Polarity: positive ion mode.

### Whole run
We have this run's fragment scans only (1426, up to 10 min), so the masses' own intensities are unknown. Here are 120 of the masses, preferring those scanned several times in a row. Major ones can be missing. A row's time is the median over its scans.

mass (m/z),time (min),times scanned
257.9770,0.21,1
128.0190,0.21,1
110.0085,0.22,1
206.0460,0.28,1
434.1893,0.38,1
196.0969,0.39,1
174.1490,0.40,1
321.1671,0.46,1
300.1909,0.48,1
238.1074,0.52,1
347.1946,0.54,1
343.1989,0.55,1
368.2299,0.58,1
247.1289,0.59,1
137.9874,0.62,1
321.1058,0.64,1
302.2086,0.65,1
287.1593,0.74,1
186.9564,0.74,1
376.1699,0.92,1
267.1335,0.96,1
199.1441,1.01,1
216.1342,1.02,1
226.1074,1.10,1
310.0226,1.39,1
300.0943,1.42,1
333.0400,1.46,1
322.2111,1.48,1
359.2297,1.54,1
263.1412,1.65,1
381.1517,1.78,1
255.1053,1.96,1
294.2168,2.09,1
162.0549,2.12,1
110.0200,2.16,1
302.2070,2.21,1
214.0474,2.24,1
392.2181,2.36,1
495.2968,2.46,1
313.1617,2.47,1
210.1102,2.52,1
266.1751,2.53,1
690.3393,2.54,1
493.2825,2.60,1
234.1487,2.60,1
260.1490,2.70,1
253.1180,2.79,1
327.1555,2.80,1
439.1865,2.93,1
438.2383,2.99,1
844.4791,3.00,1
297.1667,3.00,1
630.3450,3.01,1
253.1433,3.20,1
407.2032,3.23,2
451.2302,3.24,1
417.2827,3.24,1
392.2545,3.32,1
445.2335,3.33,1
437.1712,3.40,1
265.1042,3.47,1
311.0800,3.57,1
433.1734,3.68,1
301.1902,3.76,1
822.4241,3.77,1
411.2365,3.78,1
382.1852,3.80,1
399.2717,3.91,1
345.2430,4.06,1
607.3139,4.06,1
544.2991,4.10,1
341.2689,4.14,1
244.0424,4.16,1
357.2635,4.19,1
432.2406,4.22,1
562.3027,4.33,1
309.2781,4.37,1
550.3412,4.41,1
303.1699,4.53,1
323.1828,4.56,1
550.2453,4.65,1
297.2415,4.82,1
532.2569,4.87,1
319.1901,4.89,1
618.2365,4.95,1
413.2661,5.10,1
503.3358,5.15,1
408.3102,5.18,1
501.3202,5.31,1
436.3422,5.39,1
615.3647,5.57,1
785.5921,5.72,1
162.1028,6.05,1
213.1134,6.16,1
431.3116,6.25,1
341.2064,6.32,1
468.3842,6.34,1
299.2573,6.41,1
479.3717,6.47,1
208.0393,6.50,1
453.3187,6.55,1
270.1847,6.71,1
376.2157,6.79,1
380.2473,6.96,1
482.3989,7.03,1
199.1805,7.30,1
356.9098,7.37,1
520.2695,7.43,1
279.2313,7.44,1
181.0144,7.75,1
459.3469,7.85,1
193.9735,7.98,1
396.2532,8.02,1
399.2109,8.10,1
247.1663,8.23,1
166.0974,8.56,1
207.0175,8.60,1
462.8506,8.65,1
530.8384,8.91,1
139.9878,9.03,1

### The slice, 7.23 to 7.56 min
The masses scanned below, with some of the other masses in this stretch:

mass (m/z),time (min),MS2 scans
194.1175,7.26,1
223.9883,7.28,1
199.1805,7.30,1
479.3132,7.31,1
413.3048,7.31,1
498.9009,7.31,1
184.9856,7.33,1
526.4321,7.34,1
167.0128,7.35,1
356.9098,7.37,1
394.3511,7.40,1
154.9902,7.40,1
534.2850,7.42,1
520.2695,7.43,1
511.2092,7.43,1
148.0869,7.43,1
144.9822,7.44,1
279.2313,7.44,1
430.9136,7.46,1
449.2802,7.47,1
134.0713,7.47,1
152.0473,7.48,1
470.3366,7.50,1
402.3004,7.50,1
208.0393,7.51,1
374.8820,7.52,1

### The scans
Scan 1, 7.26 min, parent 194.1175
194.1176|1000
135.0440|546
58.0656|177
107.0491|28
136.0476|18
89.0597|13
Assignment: [M]+ of C11H16NO2; best candidate, uncertain: (4-carboxyphenyl)methyl-trimethylazanium, C[N+](C)(C)Cc1ccc(C(=O)O)cc1.
Possible structures for C11H16NO2 [M]+ (probability):
(4-carboxyphenyl)methyl-trimethylazanium, C[N+](C)(C)Cc1ccc(C(=O)O)cc1 (0.58)
(3-carboxyphenyl)methyl-trimethylazanium, C[N+](C)(C)Cc1cccc(C(=O)O)c1 (0.06)
other (0.36)
Peak formulas, by exact mass:
58.0656 C3H8N+ loss of C8H8O2
107.0491 C7H7O+ loss of C4H9NO
135.0440 C8H7O2+ loss of C3H9N
194.1176 precursor

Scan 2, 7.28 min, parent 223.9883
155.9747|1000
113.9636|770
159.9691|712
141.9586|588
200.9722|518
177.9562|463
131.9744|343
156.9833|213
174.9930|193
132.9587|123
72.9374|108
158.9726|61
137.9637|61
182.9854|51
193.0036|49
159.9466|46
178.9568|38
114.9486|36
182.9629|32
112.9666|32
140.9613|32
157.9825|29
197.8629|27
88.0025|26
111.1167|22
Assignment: Likely inorganic or metal-containing ion.

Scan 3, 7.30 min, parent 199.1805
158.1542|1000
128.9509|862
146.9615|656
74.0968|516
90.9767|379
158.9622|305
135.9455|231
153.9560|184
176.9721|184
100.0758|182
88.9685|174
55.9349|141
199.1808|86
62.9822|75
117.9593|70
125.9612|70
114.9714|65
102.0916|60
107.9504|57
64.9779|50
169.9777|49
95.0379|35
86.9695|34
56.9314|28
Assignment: Best ion formula, uncertain: C11H23N2O+. Some main peaks are unassigned, so the spectrum may be mixed.

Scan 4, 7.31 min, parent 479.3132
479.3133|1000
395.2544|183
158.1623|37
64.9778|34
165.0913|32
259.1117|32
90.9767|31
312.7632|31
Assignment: Likely formula C29H44O4 ([M+Na]+, ion C29H44NaO4+). This scan alone may not settle the call.
Peak formulas, by exact mass:
165.0913 C10H13O2+
395.2544 C24H36NaO3+ loss of C5H8O
479.3133 precursor

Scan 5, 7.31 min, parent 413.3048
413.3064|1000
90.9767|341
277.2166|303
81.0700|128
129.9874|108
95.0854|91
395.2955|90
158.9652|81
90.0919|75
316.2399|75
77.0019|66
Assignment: Ion formula C27H41O3+; adduct and structure open. Likely class: Steroids and steroid derivatives. This scan alone may not settle the call.
Peak formulas, by exact mass:
81.0700 C6H9+
95.0854 C7H11+
277.2166 C18H29O2+ loss of C9H12O
316.2399 C21H32O2+•
395.2955 C27H39O2+ loss of H2O
413.3064 precursor

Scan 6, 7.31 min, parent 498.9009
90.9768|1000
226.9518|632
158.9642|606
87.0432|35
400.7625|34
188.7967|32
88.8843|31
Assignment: Likely salt cluster ion.

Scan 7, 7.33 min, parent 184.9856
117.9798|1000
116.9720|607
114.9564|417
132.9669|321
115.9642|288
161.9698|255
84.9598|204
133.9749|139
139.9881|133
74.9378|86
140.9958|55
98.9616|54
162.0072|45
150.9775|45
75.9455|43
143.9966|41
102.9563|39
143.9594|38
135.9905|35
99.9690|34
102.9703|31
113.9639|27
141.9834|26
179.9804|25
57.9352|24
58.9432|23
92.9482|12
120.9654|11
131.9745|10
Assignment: Likely inorganic or metal-containing ion.

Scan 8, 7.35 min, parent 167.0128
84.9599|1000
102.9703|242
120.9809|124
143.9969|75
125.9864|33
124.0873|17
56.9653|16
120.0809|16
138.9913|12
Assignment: Likely inorganic or metal-containing ion.

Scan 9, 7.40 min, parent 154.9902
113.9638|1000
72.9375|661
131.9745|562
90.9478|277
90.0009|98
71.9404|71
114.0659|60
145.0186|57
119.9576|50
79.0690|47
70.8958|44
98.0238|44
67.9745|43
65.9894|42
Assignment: Likely inorganic or metal-containing ion.

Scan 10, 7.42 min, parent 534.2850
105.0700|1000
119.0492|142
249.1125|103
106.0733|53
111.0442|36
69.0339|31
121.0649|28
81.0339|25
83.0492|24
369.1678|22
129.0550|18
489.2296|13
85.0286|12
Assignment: Tentative formulas, best first: C32H40NO6+, score 0.73. Assuming C32H40NO6+: assigned product ions: 249.1125 C14H17O4+, 119.0492 C8H7O+, 105.0700 C8H9+.

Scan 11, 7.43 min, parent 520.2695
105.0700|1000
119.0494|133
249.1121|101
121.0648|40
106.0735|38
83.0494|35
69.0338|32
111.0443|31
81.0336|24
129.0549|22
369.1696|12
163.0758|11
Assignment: Tentative formulas, best first: C31H38NO6+, score 0.76. Assuming C31H38NO6+: fragment formulas: 249.1121 C14H17O4+, 119.0494 C8H7O+, 105.0700 C8H9+.

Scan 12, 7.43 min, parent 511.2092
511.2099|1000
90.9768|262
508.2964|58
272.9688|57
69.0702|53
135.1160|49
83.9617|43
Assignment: Best ion formula, uncertain: C30H32NaO6+. This scan alone may not settle the call.

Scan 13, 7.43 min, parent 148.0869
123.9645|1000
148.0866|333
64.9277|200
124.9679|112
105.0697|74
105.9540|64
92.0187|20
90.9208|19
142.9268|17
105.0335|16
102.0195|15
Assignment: Best ion formula, uncertain: C8H10N3+. This scan alone may not settle the call. Some main peaks are unassigned, so the spectrum may be mixed.

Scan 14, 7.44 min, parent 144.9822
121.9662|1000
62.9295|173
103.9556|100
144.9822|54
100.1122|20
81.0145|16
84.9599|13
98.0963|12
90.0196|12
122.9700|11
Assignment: Likely inorganic or metal-containing ion.

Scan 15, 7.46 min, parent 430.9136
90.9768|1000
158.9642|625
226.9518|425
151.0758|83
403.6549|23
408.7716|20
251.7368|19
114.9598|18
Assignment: Likely salt cluster ion.

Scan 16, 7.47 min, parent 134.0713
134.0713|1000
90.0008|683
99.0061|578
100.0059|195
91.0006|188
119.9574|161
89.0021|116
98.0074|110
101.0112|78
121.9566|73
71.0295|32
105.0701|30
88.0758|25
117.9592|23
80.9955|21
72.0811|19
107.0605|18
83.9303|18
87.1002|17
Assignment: Best ion formula, uncertain: C7H8N3+. This scan alone may not settle the call. Some main peaks are unassigned, so the spectrum may be mixed.

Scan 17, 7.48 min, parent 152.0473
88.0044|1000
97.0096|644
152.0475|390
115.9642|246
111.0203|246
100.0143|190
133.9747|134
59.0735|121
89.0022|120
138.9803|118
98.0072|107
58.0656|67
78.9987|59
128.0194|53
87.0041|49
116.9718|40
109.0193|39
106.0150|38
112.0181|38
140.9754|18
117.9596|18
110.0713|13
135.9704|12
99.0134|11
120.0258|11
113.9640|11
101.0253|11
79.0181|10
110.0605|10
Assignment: Best ion formula, uncertain: C6H11KNO+. This ion alone may not settle the call. Some main peaks are unassigned, so the spectrum may be mixed.

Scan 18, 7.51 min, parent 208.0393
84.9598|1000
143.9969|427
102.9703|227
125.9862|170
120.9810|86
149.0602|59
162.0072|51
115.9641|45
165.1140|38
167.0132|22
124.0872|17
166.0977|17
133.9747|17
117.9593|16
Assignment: Likely calcium adduct ion: CaC7H10N3O2+.

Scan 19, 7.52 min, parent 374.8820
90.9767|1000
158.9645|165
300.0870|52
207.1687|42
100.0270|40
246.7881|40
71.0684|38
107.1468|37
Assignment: Likely inorganic or metal-containing ion.

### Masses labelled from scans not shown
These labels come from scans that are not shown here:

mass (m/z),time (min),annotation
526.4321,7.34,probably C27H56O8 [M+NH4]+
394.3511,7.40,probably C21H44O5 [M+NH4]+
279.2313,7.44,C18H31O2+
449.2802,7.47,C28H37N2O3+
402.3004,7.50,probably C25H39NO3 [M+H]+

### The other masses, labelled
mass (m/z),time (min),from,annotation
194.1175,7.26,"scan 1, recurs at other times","tentatively (4-carboxyphenyl)methyl-trimethylazanium, C11H16NO2 [M]+, usually a lab contaminant (perhaps background, or a peak's tail)"
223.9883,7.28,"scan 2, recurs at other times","probably an inorganic or metal-containing ion (perhaps background, or a peak's tail)"
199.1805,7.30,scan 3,tentatively C11H23N2O+ (the spectrum may be mixed)
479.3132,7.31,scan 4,probably C29H44O4 [M+Na]+
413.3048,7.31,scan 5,probably C27H41O3+
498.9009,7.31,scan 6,probably a salt cluster ion
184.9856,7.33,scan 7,probably an inorganic or metal-containing ion
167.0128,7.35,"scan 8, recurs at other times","probably an inorganic or metal-containing ion (perhaps background, or a peak's tail)"
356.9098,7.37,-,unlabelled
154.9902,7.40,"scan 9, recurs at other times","probably an inorganic or metal-containing ion (perhaps background, or a peak's tail)"
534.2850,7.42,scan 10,unlabelled
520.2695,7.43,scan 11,unlabelled
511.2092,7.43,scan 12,tentatively C30H32NaO6+
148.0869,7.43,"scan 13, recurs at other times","tentatively C8H10N3+ (the spectrum may be mixed) (perhaps background, or a peak's tail)"
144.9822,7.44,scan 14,probably an inorganic or metal-containing ion
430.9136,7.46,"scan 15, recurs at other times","probably a salt cluster ion (perhaps background, or a peak's tail)"
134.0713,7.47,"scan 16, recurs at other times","tentatively C7H8N3+ (the spectrum may be mixed) (perhaps background, or a peak's tail)"
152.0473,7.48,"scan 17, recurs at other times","tentatively C6H11KNO+ (the spectrum may be mixed) (perhaps background, or a peak's tail)"
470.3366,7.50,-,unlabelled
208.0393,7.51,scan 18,probably a calcium adduct ion
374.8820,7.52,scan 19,probably an inorganic or metal-containing ion